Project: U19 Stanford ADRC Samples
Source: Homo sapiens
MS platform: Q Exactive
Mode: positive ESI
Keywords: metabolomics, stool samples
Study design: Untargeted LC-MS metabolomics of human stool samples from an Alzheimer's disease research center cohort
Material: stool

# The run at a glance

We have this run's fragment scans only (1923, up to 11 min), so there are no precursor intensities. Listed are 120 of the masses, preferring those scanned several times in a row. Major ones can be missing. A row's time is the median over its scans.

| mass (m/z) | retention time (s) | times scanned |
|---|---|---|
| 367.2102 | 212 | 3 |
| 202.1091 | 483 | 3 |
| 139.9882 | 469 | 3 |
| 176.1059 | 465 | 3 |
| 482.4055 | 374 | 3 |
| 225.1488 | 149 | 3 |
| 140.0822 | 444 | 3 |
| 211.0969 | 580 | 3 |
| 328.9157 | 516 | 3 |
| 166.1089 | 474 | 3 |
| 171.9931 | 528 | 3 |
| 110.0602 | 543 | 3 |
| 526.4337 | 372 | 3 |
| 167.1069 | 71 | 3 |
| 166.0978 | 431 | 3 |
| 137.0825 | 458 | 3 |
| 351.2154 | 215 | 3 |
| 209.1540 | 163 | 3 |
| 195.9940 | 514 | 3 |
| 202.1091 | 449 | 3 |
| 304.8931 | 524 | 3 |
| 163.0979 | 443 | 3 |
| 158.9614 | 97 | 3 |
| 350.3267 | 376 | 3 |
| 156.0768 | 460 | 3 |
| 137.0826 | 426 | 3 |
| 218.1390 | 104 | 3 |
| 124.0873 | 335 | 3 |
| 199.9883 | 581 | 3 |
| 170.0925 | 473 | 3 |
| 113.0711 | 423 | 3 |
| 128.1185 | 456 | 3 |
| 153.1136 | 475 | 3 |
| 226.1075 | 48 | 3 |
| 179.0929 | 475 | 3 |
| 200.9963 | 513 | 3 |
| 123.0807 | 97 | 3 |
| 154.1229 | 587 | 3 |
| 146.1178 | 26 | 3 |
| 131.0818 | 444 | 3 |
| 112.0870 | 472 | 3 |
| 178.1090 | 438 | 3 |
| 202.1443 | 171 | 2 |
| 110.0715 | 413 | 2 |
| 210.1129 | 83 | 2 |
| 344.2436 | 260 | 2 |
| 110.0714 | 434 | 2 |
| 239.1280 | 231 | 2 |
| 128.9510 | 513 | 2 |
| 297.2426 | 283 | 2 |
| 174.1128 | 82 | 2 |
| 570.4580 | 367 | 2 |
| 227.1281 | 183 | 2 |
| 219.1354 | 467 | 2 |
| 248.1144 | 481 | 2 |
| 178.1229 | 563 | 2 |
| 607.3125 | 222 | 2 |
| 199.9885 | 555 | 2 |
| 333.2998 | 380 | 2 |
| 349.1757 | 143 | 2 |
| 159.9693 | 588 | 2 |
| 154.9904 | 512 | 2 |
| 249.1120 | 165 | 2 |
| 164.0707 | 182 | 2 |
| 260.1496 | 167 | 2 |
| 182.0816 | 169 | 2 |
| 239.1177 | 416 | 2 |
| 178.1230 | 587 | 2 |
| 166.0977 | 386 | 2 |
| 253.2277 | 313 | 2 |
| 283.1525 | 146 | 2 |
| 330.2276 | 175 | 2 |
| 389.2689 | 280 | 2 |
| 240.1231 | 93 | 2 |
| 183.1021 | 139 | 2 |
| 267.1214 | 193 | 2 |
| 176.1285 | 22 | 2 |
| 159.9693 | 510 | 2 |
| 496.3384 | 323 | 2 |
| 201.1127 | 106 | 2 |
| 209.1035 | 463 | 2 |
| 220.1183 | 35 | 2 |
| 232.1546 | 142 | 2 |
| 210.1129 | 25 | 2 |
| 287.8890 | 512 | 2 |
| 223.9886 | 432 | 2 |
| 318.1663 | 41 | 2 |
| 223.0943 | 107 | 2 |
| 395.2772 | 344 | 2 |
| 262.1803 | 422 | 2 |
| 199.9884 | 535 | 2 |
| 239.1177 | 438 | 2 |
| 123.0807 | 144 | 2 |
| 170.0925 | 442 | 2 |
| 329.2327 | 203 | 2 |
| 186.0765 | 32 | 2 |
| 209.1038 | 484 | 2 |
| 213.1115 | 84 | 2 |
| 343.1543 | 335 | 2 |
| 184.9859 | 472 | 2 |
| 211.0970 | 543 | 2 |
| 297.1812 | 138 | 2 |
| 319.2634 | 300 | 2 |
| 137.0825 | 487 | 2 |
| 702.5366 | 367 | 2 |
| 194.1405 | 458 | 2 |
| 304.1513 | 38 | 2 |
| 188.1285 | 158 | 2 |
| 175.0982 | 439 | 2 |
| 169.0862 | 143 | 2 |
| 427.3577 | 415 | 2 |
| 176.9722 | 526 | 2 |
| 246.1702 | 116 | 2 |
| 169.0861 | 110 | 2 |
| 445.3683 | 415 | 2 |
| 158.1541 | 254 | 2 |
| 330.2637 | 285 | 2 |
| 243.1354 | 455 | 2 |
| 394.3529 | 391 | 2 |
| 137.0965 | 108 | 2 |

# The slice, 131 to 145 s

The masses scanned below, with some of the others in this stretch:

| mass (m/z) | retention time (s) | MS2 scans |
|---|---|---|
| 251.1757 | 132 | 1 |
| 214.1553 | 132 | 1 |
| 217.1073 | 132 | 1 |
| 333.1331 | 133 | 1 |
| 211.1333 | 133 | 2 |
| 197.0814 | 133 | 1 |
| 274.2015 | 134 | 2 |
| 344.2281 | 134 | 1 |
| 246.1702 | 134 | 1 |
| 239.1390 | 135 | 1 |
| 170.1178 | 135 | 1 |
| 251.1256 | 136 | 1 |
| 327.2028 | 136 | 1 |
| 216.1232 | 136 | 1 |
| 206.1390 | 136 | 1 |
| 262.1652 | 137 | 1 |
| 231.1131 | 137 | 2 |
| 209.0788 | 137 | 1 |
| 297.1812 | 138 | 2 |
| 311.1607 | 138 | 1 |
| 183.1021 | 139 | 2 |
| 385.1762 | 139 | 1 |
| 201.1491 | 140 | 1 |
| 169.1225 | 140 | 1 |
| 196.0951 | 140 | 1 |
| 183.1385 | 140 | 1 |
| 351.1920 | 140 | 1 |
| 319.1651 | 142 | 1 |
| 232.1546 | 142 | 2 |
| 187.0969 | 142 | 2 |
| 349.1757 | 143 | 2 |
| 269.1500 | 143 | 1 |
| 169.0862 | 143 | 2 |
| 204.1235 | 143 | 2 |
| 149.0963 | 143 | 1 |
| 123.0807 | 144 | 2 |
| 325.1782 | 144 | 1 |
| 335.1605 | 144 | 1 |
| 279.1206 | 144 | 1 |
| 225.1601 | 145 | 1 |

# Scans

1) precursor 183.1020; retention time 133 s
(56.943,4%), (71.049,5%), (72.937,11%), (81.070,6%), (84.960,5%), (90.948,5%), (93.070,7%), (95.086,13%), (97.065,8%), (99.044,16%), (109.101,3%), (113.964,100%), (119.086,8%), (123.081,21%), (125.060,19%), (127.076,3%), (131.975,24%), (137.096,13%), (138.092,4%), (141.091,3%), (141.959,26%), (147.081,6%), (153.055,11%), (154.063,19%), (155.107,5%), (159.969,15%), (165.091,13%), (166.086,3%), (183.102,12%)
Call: C10H15O3+; most likely C10H14O3 as [M+H]+. No structure assigned. Some main peaks are unassigned, so the spectrum may be mixed.

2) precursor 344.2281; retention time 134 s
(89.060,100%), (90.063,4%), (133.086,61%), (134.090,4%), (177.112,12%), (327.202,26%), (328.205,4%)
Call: [M+NH4]+ of C14H30O8: heptaethylene glycol, OCCOCCOCCOCCOCCOCCOCCO. (p = 0.96). Likely class: Organooxygen compounds.
Peak assignments: 89.060 C4H9O2+ (piece *CCOCCO); 133.086 C6H13O3+ (piece *CCOCCOCCO); 177.112 C8H17O4+ (piece *CCOCCOCCOCCO); 327.202 C14H31O8+
Structure candidates for C14H30O8 [M+NH4]+, most likely first: 0.96 heptaethylene glycol, OCCOCCOCCOCCOCCOCCOCCO; 0.04 not listed

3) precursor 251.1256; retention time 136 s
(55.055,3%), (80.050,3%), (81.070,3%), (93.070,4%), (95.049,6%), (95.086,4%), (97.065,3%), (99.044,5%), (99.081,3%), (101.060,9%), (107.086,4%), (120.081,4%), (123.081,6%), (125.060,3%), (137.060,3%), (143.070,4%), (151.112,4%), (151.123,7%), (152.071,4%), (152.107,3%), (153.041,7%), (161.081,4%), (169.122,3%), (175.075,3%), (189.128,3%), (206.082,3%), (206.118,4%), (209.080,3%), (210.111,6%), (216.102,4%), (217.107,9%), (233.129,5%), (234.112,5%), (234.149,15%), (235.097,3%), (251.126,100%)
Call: Precursor loses C3H6 to 209.080. Low-mass fragments fit 169.122 C10H17O2+, 161.081 C7H13O4+, 151.112 C10H15O+, 143.070 C7H11O3+, 125.060 C7H9O2+, 123.081 C8H11O+, 120.081 C8H10N+, 107.086 C8H11+, 101.060 C5H9O2+, 99.081 C6H11O+, 99.044 C5H7O2+, 97.065 C6H9O+, 95.086 C7H11+, 95.049 C6H7O+, 93.070 C7H9+, 81.070 C6H9+, 80.050 C5H6N+, 55.055 C4H7+. Commonly read as 120.081 (phenylalanine immonium), though other structures fit. No formula scored well. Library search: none.

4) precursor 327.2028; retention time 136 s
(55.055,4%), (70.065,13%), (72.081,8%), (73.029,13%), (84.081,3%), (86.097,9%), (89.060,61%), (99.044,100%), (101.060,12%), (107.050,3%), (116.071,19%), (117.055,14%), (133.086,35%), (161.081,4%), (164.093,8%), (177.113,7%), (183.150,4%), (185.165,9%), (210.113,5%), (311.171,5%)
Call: Comes out with scan 2, and together they fit one molecule, C14H30O8, as [M+NH4]+ there and [M+H]+ here. Without that clue: Formula candidates: C15H27N4O4+ 0.65. The first would be C15H26N4O4 as [M+H]+. Under C15H27N4O4+: assigned product ions: 311.171 C14H23N4O4+, 210.113 C11H16NO3+, 185.165 C10H21N2O+, 117.055 C5H9O3+, 116.071 C5H10NO2+, 101.060 C5H9O2+, 99.044 C5H7O2+, 86.097 C5H12N+, 73.029 C3H5O2+, 72.081 C4H10N+, 70.065 C4H8N+, 55.055 C4H7+. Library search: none.

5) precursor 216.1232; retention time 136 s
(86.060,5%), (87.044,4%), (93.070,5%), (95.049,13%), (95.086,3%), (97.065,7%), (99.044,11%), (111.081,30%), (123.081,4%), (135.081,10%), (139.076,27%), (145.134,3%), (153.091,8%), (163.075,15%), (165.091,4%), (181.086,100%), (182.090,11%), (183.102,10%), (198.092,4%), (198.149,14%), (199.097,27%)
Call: C10H18NO4+; most likely C10H14O4 as [M+NH4]+. No structure assigned. (p = 0.98).
Peak assignments: 87.044 C4H7O2+; 93.070 C7H9+; 95.049 C6H7O+; 97.065 C6H9O+; 99.044 C5H7O2+; 111.081 C7H11O+; 135.081 C9H11O+; 139.076 C8H11O2+; 153.091 C9H13O2+; 163.075 C10H11O2+; 181.086 C10H13O3+; 199.097 C10H15O4+
Structure candidates for C10H14O4 [M+NH4]+, most likely first: 0.15 1-(2-methyl-5-oxooxolan-2-yl)pentane-1,4-dione, CC(=O)CCC(=O)C1(C)CCC(=O)O1; 0.03 5-methyl-5-[(5-oxooxolan-2-yl)methyl]oxolan-2-one, CC1(CC2CCC(=O)O2)CCC(=O)O1; 0.82 not listed

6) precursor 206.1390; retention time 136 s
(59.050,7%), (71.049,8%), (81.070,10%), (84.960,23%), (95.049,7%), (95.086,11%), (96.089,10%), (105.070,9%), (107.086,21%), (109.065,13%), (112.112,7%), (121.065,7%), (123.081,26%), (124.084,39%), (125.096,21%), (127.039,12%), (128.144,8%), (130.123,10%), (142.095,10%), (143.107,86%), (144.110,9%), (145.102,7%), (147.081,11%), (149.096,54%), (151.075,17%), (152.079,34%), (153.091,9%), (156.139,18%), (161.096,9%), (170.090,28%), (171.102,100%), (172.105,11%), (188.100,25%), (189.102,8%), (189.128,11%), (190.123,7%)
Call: C9H20NO4+; most likely C9H16O4 as [M+NH4]+. No structure assigned.

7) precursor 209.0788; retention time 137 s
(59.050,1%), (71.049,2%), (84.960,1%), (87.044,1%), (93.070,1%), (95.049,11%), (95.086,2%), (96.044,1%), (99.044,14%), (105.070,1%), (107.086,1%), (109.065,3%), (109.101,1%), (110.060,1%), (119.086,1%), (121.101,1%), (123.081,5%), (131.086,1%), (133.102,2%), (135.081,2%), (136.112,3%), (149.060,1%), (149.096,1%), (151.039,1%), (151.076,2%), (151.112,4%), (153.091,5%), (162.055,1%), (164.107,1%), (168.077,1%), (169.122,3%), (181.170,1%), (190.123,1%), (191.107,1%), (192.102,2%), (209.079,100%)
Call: Ion formula probably C9H14NaO4+. Possibly formed in the source. (p = 0.86).
Peak assignments: 59.050 C3H7O+; 71.049 C4H7O+; 87.044 C4H7O2+; 93.070 C7H9+; 95.049 C6H7O+; 95.086 C7H11+; 99.044 C5H7O2+; 105.070 C8H9+; 107.086 C8H11+; 109.065 C7H9O+; 123.081 C8H11O+; 135.081 C9H11O+; 149.060 C9H9O2+; 151.076 C9H11O2+; 209.079 precursor

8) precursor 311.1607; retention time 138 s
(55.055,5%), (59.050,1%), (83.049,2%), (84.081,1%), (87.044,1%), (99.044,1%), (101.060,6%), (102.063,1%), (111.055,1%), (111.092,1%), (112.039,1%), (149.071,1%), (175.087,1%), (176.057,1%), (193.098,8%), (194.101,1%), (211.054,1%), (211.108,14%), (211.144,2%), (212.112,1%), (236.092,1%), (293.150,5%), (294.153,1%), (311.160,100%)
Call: Ion formula probably C15H23N2O5+. (p = 0.68).
Peak assignments: 55.055 C4H7+; 59.050 C3H7O+; 83.049 C5H7O+; 84.081 C5H10N+; 99.044 C5H7O2+; 101.060 C5H9O2+; 111.055 C5H7N2O+; 111.092 C6H11N2+; 112.039 C5H6NO2+; 149.071 C8H9N2O+; 175.087 C10H11N2O+; 193.098 C10H13N2O2+; 211.108 C10H15N2O3+; 211.144 C11H19N2O2+; 236.092 C12H14NO4+; 293.150 C15H21N2O4+; 311.160 precursor
Structure candidates for C15H22N2O5 [M+H]+, most likely first: 0.31 5-[[3-(4-carboxybutoxy)-2-pyridinyl]amino]pentanoic acid, O=C(O)CCCCNc1ncccc1OCCCCC(=O)O; 0.03 O=C(O)CCCCN(CCCCC(=O)O)c1ncccc1O (in silico); 0.66 not listed

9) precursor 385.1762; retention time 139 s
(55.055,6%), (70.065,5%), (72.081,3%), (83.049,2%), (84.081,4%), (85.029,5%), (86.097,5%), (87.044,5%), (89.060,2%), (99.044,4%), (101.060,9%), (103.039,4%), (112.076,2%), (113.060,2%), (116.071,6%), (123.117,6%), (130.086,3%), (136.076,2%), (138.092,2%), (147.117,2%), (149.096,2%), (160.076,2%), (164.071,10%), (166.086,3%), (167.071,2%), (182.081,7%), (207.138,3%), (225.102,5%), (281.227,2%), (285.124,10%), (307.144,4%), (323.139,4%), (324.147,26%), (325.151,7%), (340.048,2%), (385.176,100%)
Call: Ion formula probably C21H25N2O5+. This scan alone may not settle the call. (p = 0.78).
Peak assignments: 55.055 C4H7+; 70.065 C4H8N+; 72.081 C4H10N+; 83.049 C5H7O+; 84.081 C5H10N+; 85.029 C4H5O2+; 86.097 C5H12N+; 87.044 C4H7O2+; 99.044 C5H7O2+; 101.060 C5H9O2+; 103.039 C4H7O3+; 112.076 C6H10NO+; 113.060 C6H9O2+; 116.071 C5H10NO2+; 123.117 C9H15+; 130.086 C6H12NO2+; 136.076 C8H10NO+; 138.092 C8H12NO+; 147.117 C11H15+; 149.096 C10H13O+; 160.076 C10H10NO+; 164.071 C9H10NO2+; 166.086 C9H12NO2+; 167.071 C9H11O3+; 182.081 C9H12NO3+; 207.138 C13H19O2+; 225.102 C14H13N2O+; 285.124 C16H17N2O3+; 307.144 C19H19N2O2+; 323.139 C19H19N2O3+; 324.147 C19H20N2O3+•; 385.176 precursor

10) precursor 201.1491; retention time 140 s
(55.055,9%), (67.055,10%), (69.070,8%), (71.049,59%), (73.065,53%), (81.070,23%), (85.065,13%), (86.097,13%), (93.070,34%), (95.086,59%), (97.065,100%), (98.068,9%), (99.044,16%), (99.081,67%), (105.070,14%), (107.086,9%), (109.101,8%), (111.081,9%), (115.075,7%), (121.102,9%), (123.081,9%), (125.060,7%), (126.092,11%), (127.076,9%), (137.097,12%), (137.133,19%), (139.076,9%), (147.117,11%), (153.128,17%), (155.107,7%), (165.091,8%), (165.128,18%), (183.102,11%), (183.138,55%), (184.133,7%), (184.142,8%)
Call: Precursor loses H2O to 183.138, 2 H2O to 165.128, 3 H2O to 147.117, CH2O2 + H2O to 137.133. Low-mass fragments fit 155.107 C9H15O2+, 153.128 C10H17O+, 137.133 C10H17+, 127.076 C7H11O2+, 126.092 C7H12NO+, 115.075 C6H11O2+, 111.081 C7H11O+, 109.101 C8H13+, 99.081 C6H11O+, 99.044 C5H7O2+, 97.065 C6H9O+, 95.086 C7H11+, 85.065 C5H9O+, 81.070 C6H9+, 73.065 C4H9O+, 71.049 C4H7O+, 69.070 C5H9+, 67.055 C5H7+, 55.055 C4H7+. No formula scored well. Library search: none.

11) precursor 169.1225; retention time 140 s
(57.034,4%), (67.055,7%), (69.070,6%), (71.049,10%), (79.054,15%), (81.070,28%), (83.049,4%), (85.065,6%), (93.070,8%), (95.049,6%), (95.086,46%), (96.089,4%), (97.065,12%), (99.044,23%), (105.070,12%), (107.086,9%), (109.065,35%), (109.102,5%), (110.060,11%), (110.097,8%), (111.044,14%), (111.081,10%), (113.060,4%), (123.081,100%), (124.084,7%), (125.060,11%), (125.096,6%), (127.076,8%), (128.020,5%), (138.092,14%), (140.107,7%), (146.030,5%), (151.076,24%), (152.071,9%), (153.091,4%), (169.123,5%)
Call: C10H17O2+; most likely C10H16O2 as [M+H]+. No structure assigned. (p = 0.92).
Peak assignments: 57.034 C3H5O+; 67.055 C5H7+; 69.070 C5H9+; 71.049 C4H7O+; 79.054 C6H7+; 81.070 C6H9+; 85.065 C5H9O+; 93.070 C7H9+; 95.049 C6H7O+; 95.086 C7H11+; 97.065 C6H9O+; 99.044 C5H7O2+; 105.070 C8H9+; 107.086 C8H11+; 109.065 C7H9O+; 109.102 C8H13+; 111.044 C6H7O2+; 111.081 C7H11O+; 123.081 C8H11O+; 125.060 C7H9O2+; 125.096 C8H13O+; 127.076 C7H11O2+; 153.091 C9H13O2+; 169.123 precursor

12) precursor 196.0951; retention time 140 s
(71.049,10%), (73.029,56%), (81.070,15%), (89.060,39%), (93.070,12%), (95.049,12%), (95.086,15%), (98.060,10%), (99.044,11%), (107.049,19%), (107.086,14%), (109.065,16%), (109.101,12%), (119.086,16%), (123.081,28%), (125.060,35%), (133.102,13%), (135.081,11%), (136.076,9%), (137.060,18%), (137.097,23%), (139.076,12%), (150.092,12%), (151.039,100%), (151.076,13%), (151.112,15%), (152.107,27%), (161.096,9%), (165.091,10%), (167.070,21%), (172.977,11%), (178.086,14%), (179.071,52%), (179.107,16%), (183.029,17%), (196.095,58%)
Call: Low-mass fragments fit 109.101 C8H13+, 109.065 C7H9O+, 107.086 C8H11+, 107.049 C7H7O+, 99.044 C5H7O2+, 98.060 C5H8NO+, 95.086 C7H11+, 95.049 C6H7O+, 93.070 C7H9+, 89.060 C4H9O2+, 81.070 C6H9+, 73.029 C3H5O2+, 71.049 C4H7O+. Commonly read as 89.060 (polyethylene glycol unit), though other structures fit. No formula scored well. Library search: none.

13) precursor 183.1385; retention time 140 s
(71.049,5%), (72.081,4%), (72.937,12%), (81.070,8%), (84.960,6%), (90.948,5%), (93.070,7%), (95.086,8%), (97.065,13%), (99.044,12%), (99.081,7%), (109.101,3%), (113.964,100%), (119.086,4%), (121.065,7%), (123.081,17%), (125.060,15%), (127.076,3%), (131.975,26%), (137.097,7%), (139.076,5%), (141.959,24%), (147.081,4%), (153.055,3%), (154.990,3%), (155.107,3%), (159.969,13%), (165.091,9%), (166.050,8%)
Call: Composition C11H19O2+; not identified further. This ion alone may not settle the call. Some main peaks are unassigned, so the spectrum may be mixed.

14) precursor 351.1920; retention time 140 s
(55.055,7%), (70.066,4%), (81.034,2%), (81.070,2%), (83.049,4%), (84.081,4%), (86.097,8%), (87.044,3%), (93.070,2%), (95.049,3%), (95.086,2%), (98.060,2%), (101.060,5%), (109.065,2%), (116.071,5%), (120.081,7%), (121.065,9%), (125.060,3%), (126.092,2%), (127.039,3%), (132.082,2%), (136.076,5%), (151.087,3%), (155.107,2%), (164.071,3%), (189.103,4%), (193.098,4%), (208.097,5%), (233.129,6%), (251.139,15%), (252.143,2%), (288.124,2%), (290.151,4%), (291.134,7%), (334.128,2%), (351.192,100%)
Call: Ion formula probably C18H27N2O5+. (p = 0.57).
Peak assignments: 55.055 C4H7+; 70.066 C4H8N+; 81.034 C5H5O+; 81.070 C6H9+; 83.049 C5H7O+; 84.081 C5H10N+; 86.097 C5H12N+; 87.044 C4H7O2+; 93.070 C7H9+; 95.049 C6H7O+; 95.086 C7H11+; 98.060 C5H8NO+; 101.060 C5H9O2+; 109.065 C7H9O+; 116.071 C5H10NO2+; 120.081 C8H10N+; 121.065 C8H9O+; 125.060 C7H9O2+; 126.092 C7H12NO+; 127.039 C6H7O3+; 132.082 C9H10N+; 136.076 C8H10NO+; 151.087 C8H11N2O+; 155.107 C9H15O2+; 164.071 C9H10NO2+; 189.103 C11H13N2O+; 193.098 C10H13N2O2+; 208.097 C11H14NO3+; 233.129 C13H17N2O2+; 251.139 C13H19N2O3+; 288.124 C16H18NO4+; 290.151 C17H22O4+•; 291.134 C15H19N2O4+; 351.192 precursor
Structure candidates for C18H26N2O5 [M+H]+, most likely first: 0.10 CC(C)(C)OC(=O)N1CCN(CCOc2ccc(C(=O)O)cc2)CC1; 0.04 CC(C)(C)OC(=O)NC(Cc1ccccc1)C(=O)NCCCC(=O)O; 0.86 not listed

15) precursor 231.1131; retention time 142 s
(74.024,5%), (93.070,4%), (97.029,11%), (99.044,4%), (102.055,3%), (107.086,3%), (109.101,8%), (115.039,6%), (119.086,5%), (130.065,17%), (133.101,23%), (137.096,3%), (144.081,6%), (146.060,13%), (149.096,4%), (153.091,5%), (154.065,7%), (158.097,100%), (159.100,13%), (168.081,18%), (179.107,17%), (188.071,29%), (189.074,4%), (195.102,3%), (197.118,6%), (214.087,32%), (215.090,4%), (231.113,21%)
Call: Level 3: C13H14N2O2 | [M+H]+ | Tetrahydroharman-3-carboxylic acid or isomer | CC1NC(C(=O)O)Cc2c1[nH]c1ccccc21.
Peak assignments: 74.024 C2H4NO2+; 102.055 C4H8NO2+; 130.065 C9H8N+; 144.081 C10H10N+; 146.060 C9H8NO+; 154.065 C11H8N+; 158.097 C11H12N+; 168.081 C12H10N+; 188.071 C11H10NO2+; 214.087 C13H12NO2+; 231.113 precursor

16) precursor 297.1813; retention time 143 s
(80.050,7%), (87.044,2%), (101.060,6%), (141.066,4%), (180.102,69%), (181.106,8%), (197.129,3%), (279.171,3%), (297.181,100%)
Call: Ion formula probably C15H25N2O4+. This scan alone may not settle the call. (p = 0.74).
Peak assignments: 80.050 C5H6N+; 101.060 C5H9O2+; 141.066 C6H9N2O2+; 180.102 C10H14NO2+; 279.171 C15H23N2O3+; 297.181 precursor

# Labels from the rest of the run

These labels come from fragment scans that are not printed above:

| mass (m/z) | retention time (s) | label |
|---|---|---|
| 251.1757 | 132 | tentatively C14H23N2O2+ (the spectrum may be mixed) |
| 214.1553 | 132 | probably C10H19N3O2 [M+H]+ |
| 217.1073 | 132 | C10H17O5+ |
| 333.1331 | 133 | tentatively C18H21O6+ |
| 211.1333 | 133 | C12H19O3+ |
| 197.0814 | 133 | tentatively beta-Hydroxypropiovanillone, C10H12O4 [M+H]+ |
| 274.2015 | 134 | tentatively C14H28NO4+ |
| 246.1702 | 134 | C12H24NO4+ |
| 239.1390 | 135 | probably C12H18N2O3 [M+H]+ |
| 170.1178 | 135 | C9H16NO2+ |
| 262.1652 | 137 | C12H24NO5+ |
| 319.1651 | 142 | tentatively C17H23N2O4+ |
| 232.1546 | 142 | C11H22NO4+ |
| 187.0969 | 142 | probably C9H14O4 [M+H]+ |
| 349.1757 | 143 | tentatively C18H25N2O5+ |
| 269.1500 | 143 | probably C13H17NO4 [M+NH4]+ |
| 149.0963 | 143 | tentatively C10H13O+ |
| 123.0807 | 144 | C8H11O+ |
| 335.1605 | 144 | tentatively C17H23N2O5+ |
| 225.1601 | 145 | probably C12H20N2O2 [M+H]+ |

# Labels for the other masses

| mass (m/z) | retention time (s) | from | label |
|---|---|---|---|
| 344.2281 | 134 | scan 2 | heptaethylene glycol, C14H30O8 [M+NH4]+, usually a lab contaminant |
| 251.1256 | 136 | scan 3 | unlabelled |
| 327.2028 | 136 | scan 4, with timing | probably [M+H]+ of the molecule that gives 344.2281 (heptaethylene glycol), usually a lab contaminant |
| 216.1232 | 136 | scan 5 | probably C10H14O4 [M+NH4]+ |
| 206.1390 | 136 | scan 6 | probably C9H16O4 [M+NH4]+ |
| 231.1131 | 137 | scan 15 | tentatively Tetrahydroharman-3-carboxylic acid or an isomer, C13H14N2O2 [M+H]+ |
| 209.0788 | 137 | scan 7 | tentatively C9H14NaO4+ |
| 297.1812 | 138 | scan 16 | tentatively C15H25N2O4+ |
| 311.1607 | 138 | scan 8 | tentatively C15H23N2O5+ |
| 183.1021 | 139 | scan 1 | probably C10H14O3 [M+H]+ (the spectrum may be mixed) |
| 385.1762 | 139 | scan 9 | tentatively C21H25N2O5+ |
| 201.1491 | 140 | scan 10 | unlabelled |
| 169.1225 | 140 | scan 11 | probably C10H16O2 [M+H]+ |
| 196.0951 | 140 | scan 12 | unlabelled |
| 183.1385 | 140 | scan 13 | probably C11H19O2+ (the spectrum may be mixed) |
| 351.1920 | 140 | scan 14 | tentatively C18H27N2O5+ |
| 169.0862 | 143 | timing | probably [M+H-H2O]+ of the molecule that gives 187.0969 (C9H14O4) |
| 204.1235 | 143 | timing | probably [M+NH4]+ of the molecule that gives 187.0969 (C9H14O4) |
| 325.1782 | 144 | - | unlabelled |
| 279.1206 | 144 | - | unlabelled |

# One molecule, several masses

- At 134 s, 2 masses probably come from one molecule, heptaethylene glycol (C14H30O8), usually a lab contaminant: 344.2281 [M+NH4]+ and 327.2028 [M+H]+.
- At 142 s, 3 masses probably come from one molecule, C9H14O4: 187.0969 [M+H]+, 204.1235 [M+NH4]+ and 169.0862 [M+H-H2O]+.